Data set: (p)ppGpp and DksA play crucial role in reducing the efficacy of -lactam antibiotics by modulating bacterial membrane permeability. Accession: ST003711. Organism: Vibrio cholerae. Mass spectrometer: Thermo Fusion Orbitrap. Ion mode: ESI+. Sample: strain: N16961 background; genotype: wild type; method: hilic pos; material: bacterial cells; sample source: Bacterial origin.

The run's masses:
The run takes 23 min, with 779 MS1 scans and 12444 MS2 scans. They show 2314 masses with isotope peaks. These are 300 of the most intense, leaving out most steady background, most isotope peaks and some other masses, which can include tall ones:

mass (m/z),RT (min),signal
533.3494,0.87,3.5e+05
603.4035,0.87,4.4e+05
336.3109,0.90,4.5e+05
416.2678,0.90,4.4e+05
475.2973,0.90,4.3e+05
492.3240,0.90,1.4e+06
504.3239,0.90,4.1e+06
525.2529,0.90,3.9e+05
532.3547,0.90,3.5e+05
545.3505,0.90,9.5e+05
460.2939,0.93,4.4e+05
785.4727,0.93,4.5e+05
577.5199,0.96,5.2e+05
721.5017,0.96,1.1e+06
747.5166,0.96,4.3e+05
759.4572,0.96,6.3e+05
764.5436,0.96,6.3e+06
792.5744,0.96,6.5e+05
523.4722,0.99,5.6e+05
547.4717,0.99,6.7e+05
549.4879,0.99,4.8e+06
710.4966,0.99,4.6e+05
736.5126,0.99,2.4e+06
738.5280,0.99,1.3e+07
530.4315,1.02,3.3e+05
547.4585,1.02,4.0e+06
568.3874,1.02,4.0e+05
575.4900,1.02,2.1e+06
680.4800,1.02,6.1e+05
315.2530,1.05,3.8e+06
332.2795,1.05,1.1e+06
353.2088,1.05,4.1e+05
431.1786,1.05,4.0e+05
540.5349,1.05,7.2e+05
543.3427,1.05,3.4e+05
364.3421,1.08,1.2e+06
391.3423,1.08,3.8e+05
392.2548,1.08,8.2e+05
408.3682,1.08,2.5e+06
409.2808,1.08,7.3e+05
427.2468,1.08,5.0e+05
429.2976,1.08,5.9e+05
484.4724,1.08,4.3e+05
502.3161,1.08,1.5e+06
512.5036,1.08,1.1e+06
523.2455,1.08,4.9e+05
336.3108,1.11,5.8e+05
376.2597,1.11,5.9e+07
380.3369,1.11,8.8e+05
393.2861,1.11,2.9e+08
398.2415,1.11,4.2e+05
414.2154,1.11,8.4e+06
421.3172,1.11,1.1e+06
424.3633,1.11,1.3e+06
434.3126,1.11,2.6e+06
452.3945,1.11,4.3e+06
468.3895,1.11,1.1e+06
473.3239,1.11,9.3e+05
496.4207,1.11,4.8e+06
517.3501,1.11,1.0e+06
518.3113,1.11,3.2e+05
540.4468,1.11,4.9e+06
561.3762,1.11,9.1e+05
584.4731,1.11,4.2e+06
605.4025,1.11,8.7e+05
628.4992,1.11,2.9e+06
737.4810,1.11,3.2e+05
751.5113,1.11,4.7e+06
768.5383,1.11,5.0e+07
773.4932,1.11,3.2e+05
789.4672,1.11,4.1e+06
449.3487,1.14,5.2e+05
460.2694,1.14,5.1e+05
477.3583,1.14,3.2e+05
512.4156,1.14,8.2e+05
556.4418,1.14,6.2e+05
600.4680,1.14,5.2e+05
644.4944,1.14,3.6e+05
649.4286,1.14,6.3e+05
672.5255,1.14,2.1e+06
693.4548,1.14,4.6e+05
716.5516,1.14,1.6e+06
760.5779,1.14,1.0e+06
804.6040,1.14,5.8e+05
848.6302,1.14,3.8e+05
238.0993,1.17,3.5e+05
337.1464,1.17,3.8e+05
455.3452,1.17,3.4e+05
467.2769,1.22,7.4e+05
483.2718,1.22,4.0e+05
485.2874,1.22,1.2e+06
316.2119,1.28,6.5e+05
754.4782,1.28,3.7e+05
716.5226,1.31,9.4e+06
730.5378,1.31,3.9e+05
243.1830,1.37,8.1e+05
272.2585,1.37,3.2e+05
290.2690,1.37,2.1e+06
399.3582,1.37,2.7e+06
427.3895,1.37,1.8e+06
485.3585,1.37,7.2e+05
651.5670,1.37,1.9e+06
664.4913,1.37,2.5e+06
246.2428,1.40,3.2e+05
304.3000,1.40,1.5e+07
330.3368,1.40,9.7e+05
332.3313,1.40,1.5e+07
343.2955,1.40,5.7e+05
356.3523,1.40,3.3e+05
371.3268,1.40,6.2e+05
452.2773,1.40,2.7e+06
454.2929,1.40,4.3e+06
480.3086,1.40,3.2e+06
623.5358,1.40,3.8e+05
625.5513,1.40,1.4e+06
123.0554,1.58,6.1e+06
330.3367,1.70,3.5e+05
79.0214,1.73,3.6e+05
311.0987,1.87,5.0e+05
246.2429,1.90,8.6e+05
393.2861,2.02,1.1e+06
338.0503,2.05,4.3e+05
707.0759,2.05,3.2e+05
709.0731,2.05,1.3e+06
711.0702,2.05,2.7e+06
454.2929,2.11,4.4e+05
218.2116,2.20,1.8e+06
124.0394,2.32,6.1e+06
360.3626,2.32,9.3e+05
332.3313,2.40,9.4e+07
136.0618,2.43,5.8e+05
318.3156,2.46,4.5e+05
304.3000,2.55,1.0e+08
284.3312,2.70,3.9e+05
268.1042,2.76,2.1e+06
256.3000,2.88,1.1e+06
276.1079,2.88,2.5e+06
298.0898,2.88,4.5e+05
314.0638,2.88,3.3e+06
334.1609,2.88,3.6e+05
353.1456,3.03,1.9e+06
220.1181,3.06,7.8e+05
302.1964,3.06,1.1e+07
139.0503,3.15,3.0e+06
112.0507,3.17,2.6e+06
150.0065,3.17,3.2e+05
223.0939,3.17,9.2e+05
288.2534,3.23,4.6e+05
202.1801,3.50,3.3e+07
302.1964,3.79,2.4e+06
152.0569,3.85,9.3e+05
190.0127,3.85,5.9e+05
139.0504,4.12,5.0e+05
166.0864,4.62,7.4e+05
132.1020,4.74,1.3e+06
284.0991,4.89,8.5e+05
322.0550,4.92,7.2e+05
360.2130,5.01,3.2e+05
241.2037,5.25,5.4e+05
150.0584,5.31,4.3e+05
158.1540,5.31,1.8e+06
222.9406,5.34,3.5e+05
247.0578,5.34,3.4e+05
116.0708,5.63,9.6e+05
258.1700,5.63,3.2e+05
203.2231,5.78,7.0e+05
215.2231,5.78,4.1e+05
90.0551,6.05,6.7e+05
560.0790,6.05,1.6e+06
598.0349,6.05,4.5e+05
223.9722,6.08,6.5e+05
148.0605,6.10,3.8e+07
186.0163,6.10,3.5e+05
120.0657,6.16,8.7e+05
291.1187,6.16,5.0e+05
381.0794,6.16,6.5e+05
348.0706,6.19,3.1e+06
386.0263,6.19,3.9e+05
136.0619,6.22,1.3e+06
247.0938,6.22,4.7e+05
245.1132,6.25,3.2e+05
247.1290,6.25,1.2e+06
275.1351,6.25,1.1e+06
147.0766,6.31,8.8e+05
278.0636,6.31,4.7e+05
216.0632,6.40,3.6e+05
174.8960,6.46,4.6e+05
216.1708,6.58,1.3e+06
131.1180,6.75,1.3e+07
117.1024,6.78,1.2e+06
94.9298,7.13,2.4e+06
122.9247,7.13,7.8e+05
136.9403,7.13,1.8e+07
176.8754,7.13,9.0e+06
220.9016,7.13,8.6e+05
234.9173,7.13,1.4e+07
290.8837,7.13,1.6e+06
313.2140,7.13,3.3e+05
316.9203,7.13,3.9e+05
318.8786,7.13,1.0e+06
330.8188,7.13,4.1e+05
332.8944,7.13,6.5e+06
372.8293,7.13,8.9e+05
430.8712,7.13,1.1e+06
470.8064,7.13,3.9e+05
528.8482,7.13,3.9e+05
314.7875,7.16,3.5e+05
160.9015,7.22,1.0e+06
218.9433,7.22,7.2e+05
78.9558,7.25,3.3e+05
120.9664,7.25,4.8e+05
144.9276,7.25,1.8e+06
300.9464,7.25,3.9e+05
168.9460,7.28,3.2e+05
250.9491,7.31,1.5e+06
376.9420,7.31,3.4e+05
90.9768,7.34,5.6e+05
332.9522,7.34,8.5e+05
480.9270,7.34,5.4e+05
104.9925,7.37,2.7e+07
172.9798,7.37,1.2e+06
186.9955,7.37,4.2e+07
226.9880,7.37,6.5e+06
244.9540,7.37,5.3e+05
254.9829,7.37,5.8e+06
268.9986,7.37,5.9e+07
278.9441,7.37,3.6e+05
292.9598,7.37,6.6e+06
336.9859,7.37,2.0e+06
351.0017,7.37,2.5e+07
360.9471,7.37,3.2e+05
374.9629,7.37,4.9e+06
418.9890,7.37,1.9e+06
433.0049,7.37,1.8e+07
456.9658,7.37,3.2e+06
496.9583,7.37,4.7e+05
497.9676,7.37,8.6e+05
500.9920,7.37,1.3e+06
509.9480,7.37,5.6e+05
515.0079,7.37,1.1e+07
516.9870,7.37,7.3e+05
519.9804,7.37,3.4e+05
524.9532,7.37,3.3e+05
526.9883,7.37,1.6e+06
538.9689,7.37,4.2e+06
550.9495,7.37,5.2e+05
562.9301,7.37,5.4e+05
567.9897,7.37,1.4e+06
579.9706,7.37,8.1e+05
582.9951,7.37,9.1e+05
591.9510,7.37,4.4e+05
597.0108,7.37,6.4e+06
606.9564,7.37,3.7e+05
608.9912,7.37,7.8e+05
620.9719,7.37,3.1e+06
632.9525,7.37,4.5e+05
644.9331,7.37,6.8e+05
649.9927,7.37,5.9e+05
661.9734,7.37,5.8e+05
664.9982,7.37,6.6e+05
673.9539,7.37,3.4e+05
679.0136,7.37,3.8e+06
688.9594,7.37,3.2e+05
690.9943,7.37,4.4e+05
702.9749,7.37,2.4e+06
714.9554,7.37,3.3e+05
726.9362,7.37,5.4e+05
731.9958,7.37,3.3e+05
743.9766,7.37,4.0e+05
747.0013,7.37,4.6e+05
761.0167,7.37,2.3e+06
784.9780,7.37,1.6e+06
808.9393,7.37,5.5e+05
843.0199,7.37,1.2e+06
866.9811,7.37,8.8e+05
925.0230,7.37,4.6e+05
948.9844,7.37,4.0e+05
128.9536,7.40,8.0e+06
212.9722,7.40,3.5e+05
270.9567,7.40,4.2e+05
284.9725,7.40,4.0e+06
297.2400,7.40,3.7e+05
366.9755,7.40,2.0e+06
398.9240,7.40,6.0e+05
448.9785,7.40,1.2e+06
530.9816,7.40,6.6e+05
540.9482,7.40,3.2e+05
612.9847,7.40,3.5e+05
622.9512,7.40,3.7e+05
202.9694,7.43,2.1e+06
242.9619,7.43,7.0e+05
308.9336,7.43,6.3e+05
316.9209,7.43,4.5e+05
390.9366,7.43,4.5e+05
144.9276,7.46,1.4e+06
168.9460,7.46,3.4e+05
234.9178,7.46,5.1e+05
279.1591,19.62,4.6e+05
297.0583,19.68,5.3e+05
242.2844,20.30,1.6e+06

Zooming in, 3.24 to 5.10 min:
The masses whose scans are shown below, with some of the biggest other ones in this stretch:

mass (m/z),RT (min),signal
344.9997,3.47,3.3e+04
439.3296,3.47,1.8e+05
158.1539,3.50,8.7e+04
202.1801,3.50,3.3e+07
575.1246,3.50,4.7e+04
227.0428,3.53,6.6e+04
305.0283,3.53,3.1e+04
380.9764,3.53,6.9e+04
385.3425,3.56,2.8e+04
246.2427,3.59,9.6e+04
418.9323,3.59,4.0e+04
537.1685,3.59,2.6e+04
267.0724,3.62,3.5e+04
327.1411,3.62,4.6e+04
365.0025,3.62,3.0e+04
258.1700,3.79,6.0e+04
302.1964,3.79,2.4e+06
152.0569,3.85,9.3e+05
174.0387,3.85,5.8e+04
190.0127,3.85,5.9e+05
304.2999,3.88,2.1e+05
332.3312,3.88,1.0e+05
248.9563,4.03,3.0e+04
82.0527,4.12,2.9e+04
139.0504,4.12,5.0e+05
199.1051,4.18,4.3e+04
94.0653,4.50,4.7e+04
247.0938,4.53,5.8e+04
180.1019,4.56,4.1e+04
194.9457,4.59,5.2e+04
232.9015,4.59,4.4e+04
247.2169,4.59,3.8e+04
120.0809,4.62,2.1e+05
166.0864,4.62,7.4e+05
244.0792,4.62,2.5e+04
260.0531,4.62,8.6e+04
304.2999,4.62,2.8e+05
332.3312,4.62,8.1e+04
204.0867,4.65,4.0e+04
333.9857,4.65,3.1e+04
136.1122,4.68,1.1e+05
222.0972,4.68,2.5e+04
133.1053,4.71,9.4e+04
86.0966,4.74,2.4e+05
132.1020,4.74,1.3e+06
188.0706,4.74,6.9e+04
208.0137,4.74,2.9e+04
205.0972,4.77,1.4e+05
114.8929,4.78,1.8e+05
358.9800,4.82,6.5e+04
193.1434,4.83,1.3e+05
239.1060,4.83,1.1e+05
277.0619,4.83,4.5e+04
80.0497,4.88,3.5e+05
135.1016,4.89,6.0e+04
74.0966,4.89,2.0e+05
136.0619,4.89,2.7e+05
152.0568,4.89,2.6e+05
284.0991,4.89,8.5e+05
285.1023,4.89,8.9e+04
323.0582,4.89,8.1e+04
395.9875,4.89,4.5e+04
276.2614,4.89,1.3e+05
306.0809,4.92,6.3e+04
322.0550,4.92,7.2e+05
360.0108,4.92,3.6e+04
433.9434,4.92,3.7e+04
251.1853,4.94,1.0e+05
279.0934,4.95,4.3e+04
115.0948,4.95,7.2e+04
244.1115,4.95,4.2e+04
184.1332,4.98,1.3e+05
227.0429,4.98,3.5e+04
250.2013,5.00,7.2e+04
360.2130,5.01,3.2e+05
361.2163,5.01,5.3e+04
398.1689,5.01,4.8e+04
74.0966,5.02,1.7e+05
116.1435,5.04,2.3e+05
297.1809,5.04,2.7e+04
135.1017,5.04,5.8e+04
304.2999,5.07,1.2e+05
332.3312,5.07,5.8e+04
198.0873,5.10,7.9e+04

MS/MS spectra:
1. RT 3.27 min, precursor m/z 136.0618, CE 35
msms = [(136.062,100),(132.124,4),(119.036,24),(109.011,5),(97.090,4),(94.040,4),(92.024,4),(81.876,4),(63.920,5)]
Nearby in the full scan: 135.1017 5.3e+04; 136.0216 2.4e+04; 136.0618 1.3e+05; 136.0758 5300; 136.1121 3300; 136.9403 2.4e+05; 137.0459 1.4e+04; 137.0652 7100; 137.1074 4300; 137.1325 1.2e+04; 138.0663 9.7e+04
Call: The ion is C5H6N5+. Confidence 1.00.
Peak formulas, by exact mass: m/z 136.062 C5H6N5+ (precursor) | m/z 119.036 C5H3N4+ (loss of NH3) | m/z 94.040 C4H4N3+ (loss of CH2N2) | m/z 92.024 C4H2N3+ (loss of CH4N2)

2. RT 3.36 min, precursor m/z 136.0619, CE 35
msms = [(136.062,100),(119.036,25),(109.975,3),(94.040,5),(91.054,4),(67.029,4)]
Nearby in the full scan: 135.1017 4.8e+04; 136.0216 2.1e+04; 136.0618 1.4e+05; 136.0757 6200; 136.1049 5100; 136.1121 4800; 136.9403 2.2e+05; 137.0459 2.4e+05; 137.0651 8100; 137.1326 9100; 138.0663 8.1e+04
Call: The ion is C5H6N5+. Confidence 1.00. Likely class: Imidazopyrimidines.
Peak formulas, by exact mass: m/z 136.062 C5H6N5+ (precursor) | m/z 119.036 C5H3N4+ (loss of NH3) | m/z 94.040 C4H4N3+ (loss of CH2N2) | m/z 67.029 C3H3N2+ (loss of C2H3N3)

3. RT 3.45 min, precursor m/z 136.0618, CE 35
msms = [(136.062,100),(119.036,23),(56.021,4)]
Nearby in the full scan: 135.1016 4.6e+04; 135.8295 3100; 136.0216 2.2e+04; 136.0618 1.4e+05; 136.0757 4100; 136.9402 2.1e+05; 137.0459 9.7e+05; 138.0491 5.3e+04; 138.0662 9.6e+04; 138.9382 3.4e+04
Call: The ion is C5H6N5+. Confidence 1.00.
Peak formulas, by exact mass: m/z 136.062 C5H6N5+ (precursor) | m/z 119.036 C5H3N4+ (loss of NH3)

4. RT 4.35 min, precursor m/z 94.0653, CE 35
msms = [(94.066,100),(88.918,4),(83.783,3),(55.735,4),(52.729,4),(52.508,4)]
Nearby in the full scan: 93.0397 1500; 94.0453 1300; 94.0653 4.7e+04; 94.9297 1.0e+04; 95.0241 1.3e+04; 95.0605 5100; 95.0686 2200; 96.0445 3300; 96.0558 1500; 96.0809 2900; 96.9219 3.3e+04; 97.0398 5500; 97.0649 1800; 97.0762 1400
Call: The ion is C6H8N+. This scan alone may not settle the call.

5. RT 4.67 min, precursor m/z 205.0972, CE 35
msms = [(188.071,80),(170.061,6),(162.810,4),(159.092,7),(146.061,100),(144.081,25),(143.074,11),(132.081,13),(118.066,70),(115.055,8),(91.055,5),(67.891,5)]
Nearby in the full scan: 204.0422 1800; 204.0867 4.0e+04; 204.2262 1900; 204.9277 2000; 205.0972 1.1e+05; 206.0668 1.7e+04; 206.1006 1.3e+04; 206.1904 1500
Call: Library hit: Tryptophan; C11H12N2O2; [M+H]+; NC(Cc1c[nH]c2ccccc12)C(=O)O.
Peak formulas, by exact mass: m/z 188.071 C11H10NO2+ (loss of NH3) | m/z 170.061 C11H8NO+ (loss of H2O + NH3) | m/z 159.092 C10H11N2+ tryptophan immonium | m/z 146.061 C9H8NO+ (loss of C2H5NO) | m/z 144.081 C10H10N+ (loss of CH3NO2) | m/z 143.074 C10H9N+• | m/z 132.081 C9H10N+ from *Cc1c[nH]c2ccccc12 | m/z 118.066 C8H8N+ from *c1c[nH]c2ccccc12 | m/z 115.055 C9H7+ (loss of C2H6N2O2) | m/z 91.055 C7H7+ (loss of C4H6N2O2)

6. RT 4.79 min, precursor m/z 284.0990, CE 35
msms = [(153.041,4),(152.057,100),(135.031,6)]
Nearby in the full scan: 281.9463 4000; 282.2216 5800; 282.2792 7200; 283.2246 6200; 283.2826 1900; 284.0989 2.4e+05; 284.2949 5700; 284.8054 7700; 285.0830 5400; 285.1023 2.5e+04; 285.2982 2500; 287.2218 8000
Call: Ion C10H14N5O5+, likely [M+H]+ of C10H13N5O5; structure open. Confidence 1.00.
Chance of each structure for C10H13N5O5 [M+H]+: 0.43 Guanosine, Nc1nc2c(ncn2C2OC(CO)C(O)C2O)c(=O)[nH]1 | 0.57 none of these
Peak formulas, by exact mass: m/z 153.041 C5H5N4O2+ (loss of C5H9NO3) | m/z 152.057 C5H6N5O+ (loss of C5H8O4) | m/z 135.031 C5H3N4O+ (loss of C5H11NO4)

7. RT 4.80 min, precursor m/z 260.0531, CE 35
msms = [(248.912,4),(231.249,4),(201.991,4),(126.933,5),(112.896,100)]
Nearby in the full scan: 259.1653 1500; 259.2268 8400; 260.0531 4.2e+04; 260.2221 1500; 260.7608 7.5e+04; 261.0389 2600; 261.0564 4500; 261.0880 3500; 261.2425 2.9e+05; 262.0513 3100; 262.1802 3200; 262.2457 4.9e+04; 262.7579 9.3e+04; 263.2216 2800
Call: Tentative composition C6H15NO8P+. Some main peaks are unassigned, so the spectrum may be mixed. The spectrum may be mixed.

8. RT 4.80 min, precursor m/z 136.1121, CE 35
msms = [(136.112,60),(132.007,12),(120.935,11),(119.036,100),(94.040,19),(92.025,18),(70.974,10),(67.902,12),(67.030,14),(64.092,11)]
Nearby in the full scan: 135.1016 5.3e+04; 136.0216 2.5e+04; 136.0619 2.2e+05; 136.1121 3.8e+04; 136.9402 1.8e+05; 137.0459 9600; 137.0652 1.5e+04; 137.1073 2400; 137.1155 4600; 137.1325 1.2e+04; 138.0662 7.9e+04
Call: The ion is C9H14N+. This scan alone may not settle the call. The spectrum may be mixed.

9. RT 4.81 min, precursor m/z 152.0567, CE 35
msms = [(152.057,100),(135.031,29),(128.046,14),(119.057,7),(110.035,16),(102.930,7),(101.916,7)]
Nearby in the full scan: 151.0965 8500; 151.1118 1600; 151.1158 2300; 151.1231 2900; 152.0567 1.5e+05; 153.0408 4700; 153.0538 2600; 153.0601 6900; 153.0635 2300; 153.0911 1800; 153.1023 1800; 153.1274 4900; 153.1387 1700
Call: Comes out with scan 6, whose fragments include this mass, so it may be a piece formed before the scan. Without that clue: The ion is C5H6N5O+. This scan alone may not settle the call. Confidence 0.98.
Peak formulas, by exact mass: m/z 152.057 C5H6N5O+ (precursor) | m/z 135.031 C5H3N4O+ (loss of NH3) | m/z 110.035 C4H4N3O+ (loss of CH2N2)

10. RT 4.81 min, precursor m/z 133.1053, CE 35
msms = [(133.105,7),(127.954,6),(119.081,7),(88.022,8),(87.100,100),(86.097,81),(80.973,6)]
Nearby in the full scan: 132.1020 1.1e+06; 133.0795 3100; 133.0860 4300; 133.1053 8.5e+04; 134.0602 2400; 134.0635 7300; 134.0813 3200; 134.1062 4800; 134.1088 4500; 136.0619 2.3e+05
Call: The ion is C6H14NO2+. The selected precursor is its M+1 isotope peak.

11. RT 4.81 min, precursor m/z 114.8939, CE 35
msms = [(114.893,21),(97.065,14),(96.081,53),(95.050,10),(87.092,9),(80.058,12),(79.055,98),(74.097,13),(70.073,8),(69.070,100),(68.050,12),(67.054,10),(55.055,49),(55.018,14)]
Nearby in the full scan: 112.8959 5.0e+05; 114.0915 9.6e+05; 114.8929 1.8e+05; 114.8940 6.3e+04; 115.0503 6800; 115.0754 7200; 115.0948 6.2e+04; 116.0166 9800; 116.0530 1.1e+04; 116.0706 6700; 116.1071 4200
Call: No confident match or formula.

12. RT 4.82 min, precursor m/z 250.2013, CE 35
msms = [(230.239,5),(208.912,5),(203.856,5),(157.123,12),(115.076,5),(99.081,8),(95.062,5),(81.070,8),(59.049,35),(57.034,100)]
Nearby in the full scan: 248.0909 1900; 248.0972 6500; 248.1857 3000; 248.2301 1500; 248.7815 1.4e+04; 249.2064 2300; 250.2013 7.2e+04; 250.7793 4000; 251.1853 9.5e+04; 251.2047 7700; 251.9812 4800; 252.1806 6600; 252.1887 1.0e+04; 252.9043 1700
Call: Tentative composition C12H28NO4+. Confidence 0.67.
Peak formulas, by exact mass: m/z 157.123 C9H17O2+ | m/z 115.076 C6H11O2+ | m/z 99.081 C6H11O+ | m/z 81.070 C6H9+ | m/z 59.049 C3H7O+ (loss of C9H21NO3) | m/z 57.034 C3H5O+

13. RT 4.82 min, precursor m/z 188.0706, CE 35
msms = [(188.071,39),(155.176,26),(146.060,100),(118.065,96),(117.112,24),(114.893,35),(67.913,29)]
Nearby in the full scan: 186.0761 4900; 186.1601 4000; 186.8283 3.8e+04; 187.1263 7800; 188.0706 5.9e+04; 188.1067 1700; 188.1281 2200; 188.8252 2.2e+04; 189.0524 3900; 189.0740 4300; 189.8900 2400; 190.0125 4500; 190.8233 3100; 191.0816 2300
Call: Comes out with scan 5, and together they fit one molecule, C11H12N2O2, as [M+H]+ there and [M+H-NH3]+ here. So this ion is probably C11H10NO2+.
Peak formulas, by exact mass: m/z 188.071 C11H10NO2+ (precursor) | m/z 146.060 C9H8NO+ (loss of C2H2O) | m/z 118.065 C8H8N+ (loss of C3H2O2)

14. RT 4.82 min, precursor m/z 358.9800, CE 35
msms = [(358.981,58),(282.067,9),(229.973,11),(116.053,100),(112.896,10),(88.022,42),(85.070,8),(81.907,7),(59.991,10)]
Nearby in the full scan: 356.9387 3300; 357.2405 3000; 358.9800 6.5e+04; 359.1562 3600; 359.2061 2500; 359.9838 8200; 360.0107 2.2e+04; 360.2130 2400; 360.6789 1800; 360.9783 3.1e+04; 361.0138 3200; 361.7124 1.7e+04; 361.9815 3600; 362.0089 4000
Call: Probably not a sample metabolite as such: aluminium adduct ion, AlC15H8O7S+. Confidence 0.62.

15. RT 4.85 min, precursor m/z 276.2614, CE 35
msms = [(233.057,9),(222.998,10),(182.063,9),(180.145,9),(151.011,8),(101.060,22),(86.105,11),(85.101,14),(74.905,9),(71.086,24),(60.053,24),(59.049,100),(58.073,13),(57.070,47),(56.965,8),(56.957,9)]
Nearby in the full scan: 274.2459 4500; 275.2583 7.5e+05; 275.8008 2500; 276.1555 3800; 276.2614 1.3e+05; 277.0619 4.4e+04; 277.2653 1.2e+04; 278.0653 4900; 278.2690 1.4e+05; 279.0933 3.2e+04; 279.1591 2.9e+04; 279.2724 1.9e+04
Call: Ion C16H35O3+, likely [M+H]+ of C16H34O3; structure open. The selected precursor is its M+1 isotope peak. Confidence 0.91.

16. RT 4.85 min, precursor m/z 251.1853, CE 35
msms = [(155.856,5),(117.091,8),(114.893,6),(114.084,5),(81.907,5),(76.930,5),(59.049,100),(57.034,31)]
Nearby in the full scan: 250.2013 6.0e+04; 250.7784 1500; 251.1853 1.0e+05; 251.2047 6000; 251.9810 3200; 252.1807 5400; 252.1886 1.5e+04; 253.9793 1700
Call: [M+H]+ of C12H26O5; a weak lead is Tetrapropylene glycol, CC(O)COC(C)COC(C)COC(C)CO or something close to it. Confidence 0.51.
Chance of each structure for C12H26O5 [M+H]+: 0.38 Tetrapropylene glycol, CC(O)COC(C)COC(C)COC(C)CO | 0.07 CC(O)COCC(C)OC(C)COCC(C)O | 0.06 1-[2-[2-(2-hydroxypropoxy)propoxy]propoxy]propan-2-ol, CC(O)COCC(C)OCC(C)OCC(C)O | 0.04 3-[3-[3-(3-hydroxypropoxy)propoxy]propoxy]propan-1-ol, OCCCOCCCOCCCOCCCO | 0.45 none of these
Peak formulas, by exact mass: m/z 117.091 C6H13O2+ (loss of C6H14O3) | m/z 59.049 C3H7O+ (loss of C9H20O4) | m/z 57.034 C3H5O+

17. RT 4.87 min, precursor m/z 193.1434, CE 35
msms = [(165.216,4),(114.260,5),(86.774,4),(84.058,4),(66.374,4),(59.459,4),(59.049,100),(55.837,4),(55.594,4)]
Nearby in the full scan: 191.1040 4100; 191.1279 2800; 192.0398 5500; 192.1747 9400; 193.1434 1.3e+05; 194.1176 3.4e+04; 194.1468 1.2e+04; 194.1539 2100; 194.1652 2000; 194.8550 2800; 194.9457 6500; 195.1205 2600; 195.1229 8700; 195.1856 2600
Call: The ion is C9H21O4+. Confidence 0.96.
Peak formulas, by exact mass: m/z 59.049 C3H7O+ (loss of C6H14O3)

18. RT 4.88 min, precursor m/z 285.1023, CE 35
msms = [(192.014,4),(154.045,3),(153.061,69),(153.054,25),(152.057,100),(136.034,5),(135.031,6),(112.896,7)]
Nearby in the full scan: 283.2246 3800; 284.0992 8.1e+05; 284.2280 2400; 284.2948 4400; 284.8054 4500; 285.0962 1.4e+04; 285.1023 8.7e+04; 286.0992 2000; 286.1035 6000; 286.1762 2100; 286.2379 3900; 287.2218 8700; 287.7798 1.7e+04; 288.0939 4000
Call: Ion C10H14N5O5+, likely [M+H]+ of C10H13N5O5; structure open. The selected precursor is its M+1 isotope peak. Confidence 0.91.

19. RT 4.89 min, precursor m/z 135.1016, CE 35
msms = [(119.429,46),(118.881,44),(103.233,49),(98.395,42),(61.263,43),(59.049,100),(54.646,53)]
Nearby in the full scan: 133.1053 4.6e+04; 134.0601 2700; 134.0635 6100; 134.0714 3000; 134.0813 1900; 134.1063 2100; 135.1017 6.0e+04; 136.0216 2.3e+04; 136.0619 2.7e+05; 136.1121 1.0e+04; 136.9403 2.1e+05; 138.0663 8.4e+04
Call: The ion is C6H15O3+. This scan alone may not settle the call. Some main peaks are unassigned, so the spectrum may be mixed.

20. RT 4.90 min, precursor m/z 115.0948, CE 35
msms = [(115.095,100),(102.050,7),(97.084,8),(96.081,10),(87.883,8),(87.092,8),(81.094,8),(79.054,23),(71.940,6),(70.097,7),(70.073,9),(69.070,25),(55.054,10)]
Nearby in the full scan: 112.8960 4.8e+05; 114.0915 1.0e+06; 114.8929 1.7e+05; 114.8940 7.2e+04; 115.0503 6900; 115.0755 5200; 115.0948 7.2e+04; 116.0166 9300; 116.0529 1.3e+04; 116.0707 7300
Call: Tentatively Caprolactam, OC1=NCCCCC1 (C6H11NO, [M+H]+). The selected precursor is its M+1 isotope peak. Confidence 0.68. The spectrum may be mixed.

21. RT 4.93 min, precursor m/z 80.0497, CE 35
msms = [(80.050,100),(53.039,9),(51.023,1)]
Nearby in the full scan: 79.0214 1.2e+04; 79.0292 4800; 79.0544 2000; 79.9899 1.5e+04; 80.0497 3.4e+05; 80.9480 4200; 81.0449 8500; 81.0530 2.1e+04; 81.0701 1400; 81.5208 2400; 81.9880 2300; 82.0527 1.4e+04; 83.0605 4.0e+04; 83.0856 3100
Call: The ion is C5H6N+. Confidence 0.99.
Peak formulas, by exact mass: m/z 80.050 C5H6N+ (precursor) | m/z 53.039 C4H5+ (loss of HCN) | m/z 51.023 C4H3+ (loss of CH3N)

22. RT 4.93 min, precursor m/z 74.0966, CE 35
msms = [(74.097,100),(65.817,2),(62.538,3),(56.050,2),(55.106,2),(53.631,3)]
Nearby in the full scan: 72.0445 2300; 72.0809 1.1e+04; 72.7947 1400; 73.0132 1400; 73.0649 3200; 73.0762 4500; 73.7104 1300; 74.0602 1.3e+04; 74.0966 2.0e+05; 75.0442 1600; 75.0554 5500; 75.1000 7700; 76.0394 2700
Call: Tentative composition C4H12N+. This scan alone may not settle the call.

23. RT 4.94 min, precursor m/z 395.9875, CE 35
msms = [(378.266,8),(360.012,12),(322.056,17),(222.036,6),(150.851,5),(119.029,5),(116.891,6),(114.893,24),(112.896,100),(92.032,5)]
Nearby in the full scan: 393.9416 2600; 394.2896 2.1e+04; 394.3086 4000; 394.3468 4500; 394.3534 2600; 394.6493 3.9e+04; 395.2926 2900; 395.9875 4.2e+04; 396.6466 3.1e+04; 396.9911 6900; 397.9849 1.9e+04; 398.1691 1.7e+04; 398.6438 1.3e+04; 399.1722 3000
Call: Likely inorganic or metal-containing ion. Confidence 0.80.

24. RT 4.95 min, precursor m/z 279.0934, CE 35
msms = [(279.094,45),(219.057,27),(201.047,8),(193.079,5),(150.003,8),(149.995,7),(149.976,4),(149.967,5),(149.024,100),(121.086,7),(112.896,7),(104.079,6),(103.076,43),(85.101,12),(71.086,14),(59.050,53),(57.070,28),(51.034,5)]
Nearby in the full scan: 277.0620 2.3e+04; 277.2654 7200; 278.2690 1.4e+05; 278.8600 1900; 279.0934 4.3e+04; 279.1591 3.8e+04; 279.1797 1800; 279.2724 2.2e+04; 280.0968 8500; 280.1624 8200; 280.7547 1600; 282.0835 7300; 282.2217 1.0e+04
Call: Tentative composition C18H16OP+. Some main peaks are unassigned, so the spectrum may be mixed. The spectrum may be mixed.

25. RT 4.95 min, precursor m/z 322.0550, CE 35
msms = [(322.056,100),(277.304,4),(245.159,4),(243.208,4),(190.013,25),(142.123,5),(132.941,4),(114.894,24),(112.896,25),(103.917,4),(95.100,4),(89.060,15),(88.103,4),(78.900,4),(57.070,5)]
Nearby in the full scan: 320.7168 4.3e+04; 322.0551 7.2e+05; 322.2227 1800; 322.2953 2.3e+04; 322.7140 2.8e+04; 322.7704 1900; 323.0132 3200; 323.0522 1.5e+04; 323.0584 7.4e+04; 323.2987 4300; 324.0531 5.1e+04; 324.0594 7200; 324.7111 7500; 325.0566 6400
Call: Elutes with scan 6, and the two masses fit one molecule, C10H13N5O5, as [M+H]+ there and [M+K]+ here. That would make the ion C10H13KN5O5+.

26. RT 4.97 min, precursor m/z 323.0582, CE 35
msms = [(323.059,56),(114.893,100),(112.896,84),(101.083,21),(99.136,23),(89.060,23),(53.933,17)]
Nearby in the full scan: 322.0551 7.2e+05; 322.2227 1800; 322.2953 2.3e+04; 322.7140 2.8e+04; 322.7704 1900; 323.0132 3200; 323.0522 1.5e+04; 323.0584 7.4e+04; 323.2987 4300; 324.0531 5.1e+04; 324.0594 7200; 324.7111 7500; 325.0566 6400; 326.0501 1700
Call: Likely inorganic or metal-containing ion. This scan alone may not settle the call. Confidence 0.78.

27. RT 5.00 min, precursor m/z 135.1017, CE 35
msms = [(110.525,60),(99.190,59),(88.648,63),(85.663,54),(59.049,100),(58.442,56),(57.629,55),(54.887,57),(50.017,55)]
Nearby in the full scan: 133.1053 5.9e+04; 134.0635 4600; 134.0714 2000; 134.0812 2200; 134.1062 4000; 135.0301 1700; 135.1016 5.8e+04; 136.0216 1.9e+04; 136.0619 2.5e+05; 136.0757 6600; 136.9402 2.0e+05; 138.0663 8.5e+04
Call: The ion is C6H15O3+. This scan alone may not settle the call. Some main peaks are unassigned, so the spectrum may be mixed.

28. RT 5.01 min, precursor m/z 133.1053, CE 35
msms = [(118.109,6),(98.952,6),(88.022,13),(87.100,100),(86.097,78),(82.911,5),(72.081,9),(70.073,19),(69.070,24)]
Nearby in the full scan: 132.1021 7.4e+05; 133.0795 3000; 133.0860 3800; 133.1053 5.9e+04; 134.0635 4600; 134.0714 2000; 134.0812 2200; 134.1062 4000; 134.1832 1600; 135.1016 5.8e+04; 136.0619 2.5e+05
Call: The ion is C6H14NO2+. The selected precursor is its M+1 isotope peak.

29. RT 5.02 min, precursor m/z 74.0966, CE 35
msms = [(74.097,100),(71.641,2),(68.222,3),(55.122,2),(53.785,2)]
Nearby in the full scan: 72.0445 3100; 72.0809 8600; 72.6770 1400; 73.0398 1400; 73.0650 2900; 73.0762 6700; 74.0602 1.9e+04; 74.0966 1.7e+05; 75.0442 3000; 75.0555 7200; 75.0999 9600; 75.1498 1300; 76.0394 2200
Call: The ion is C4H12N+. This scan alone may not settle the call.

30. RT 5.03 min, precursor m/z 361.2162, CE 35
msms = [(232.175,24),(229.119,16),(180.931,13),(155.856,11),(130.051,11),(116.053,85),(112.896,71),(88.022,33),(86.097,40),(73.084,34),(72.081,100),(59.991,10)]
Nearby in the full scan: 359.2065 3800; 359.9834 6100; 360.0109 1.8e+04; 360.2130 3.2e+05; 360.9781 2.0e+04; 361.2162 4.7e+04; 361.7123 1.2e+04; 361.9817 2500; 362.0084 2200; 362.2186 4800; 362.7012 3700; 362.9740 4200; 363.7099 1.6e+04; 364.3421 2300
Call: The ion is C16H30N3O6+. The selected precursor is its M+1 isotope peak.

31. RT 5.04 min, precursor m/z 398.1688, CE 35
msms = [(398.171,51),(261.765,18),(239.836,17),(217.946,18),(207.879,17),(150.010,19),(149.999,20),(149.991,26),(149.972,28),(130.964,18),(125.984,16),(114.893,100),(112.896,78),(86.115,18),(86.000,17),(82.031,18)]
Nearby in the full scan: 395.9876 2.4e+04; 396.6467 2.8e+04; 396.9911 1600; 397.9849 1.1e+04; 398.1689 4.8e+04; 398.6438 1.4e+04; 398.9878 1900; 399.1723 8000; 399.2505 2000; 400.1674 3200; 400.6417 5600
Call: Tentative composition C16H29KN3O6+. Another ion of the same compound would help confirm this. Some main peaks are unassigned, so the spectrum may be mixed.

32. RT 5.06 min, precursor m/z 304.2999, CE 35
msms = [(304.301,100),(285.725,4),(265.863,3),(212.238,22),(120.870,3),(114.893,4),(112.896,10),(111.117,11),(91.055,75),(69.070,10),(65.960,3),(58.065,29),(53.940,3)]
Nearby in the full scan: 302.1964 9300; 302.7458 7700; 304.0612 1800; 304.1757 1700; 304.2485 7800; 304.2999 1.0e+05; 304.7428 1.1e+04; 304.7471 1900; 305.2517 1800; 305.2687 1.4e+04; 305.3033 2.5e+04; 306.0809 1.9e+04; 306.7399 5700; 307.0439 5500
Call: The ion is C21H38N+. Confidence 1.00.
Peak formulas, by exact mass: m/z 304.301 C21H38N+ (precursor) | m/z 212.238 C14H30N+ (loss of C7H8) | m/z 111.117 C8H15+ (loss of C13H23N) | m/z 91.055 C7H7+ | m/z 69.070 C5H9+ | m/z 58.065 C3H8N+

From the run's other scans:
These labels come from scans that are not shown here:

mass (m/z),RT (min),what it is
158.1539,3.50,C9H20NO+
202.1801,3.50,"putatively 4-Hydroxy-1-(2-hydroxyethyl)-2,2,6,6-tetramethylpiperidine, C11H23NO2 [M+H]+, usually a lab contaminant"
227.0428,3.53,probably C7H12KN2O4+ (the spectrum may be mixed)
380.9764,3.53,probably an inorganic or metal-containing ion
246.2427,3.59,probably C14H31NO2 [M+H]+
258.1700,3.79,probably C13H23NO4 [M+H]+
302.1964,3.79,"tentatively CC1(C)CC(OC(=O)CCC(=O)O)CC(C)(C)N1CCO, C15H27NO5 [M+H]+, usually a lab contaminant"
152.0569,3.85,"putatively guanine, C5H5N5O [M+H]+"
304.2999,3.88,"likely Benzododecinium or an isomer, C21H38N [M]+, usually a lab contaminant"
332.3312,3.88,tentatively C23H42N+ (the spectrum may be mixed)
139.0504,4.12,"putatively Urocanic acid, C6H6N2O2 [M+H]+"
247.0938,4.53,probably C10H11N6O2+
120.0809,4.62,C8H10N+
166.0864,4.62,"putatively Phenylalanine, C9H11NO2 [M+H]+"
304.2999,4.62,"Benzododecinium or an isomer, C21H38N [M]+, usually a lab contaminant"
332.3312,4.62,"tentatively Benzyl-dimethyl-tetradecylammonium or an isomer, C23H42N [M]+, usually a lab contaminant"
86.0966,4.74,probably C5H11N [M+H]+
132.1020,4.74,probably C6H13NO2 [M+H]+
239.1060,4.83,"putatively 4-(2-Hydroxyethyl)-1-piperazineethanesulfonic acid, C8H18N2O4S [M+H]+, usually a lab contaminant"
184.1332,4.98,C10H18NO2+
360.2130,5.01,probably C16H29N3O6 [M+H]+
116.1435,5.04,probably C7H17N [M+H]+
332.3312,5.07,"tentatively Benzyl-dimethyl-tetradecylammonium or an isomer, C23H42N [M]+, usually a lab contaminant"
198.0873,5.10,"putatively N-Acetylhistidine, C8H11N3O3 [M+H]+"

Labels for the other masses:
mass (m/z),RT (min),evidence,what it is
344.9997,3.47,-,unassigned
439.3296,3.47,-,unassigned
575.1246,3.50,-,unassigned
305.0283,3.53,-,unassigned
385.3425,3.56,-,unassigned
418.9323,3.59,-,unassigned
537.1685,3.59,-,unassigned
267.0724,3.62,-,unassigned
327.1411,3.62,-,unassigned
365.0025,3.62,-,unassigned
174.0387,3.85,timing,probably [M+Na]+ of the molecule that gives 152.0569 (putatively guanine)
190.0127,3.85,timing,probably [M+K]+ of the molecule that gives 152.0569 (putatively guanine)
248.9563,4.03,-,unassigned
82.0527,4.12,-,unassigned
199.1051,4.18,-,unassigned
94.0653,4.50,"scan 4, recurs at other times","probably C6H8N+ (perhaps background, or a peak's tail)"
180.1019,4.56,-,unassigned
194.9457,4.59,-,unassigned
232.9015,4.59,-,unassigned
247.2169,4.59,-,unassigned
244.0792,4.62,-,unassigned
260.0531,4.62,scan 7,tentatively C6H15NO8P+ (the spectrum may be mixed)
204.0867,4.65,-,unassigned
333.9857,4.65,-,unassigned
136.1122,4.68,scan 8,probably C9H14N+ (the spectrum may be mixed)
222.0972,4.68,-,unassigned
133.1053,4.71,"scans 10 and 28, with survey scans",probably an isotope peak of 132.1020
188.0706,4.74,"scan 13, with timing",probably [M+H-NH3]+ of the molecule that gives 205.0972 (putatively Tryptophan)
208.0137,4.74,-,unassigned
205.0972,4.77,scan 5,"putatively Tryptophan, C11H12N2O2 [M+H]+"
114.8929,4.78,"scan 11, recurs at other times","unassigned (perhaps background, or a peak's tail)"
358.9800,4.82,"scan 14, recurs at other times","probably an aluminium adduct ion (perhaps background, or a peak's tail)"
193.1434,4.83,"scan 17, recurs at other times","C9H21O4+ (perhaps background, or a peak's tail)"
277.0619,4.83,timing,"probably [M+K]+ of the molecule that gives 239.1060 (C8H18N2O4S), usually a lab contaminant"
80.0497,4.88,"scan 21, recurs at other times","C5H6N+ (perhaps background, or a peak's tail)"
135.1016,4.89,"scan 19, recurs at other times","probably C6H15O3+ (the spectrum may be mixed) (perhaps background, or a peak's tail)"
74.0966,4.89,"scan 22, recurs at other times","tentatively C4H12N+ (perhaps background, or a peak's tail)"
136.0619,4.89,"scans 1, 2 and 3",C5H6N5+
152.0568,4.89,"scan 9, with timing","C5H6N5O+, probably an in-source fragment of the molecule that gives 284.0991 (C10H13N5O5)"
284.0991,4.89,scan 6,probably C10H13N5O5 [M+H]+
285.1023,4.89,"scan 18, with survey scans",probably an isotope peak of 284.0991
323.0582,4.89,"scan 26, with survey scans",probably an isotope peak of 322.0550
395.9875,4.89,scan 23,probably an inorganic or metal-containing ion
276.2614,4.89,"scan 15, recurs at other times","perhaps an isotope peak of C16H35O3+ (perhaps background, or a peak's tail)"
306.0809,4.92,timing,probably [M+Na]+ of the molecule that gives 284.0991 (C10H13N5O5)
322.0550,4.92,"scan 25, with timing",probably [M+K]+ of the molecule that gives 284.0991 (C10H13N5O5)
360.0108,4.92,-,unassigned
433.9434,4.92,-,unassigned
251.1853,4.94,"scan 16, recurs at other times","tentatively Tetrapropylene glycol or an isomer, C12H26O5 [M+H]+, usually a lab contaminant (perhaps background, or a peak's tail)"
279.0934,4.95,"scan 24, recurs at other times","tentatively C18H16OP+ (the spectrum may be mixed) (perhaps background, or a peak's tail)"
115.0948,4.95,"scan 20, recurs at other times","perhaps an isotope peak of C6H12NO+ (perhaps background, or a peak's tail)"
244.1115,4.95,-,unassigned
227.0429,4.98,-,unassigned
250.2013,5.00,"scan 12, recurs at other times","tentatively C12H28NO4+ (perhaps background, or a peak's tail)"
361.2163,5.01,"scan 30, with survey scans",probably an isotope peak of 360.2130
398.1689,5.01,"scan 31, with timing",probably [M+K]+ of the molecule that gives 360.2130 (C16H29N3O6)
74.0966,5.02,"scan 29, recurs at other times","probably C4H12N+ (perhaps background, or a peak's tail)"
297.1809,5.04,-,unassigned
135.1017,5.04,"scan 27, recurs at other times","probably C6H15O3+ (the spectrum may be mixed) (perhaps background, or a peak's tail)"
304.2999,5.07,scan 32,C21H38N+

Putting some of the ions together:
- At 3.85 min, 3 masses probably come from one molecule, putatively guanine (C5H5N5O): 152.0569 [M+H]+, 174.0387 [M+Na]+ and 190.0127 [M+K]+.
- At 4.77 min, 2 masses probably come from one molecule, putatively Tryptophan (C11H12N2O2): 205.0972 [M+H]+ and 188.0706 [M+H-NH3]+.
- At 4.83 min, 2 masses probably come from one molecule, putatively 4-(2-Hydroxyethyl)-1-piperazineethanesulfonic acid (C8H18N2O4S), usually a lab contaminant: 239.1060 [M+H]+ and 277.0619 [M+K]+.
- At 4.89 min, 4 masses probably come from one molecule, C10H13N5O5: 284.0991 [M+H]+, 306.0809 [M+Na]+, 322.0550 [M+K]+ and 152.0568 fragment.
- At 5.01 min, 2 masses probably come from one molecule, C16H29N3O6: 360.2130 [M+H]+ and 398.1689 [M+K]+.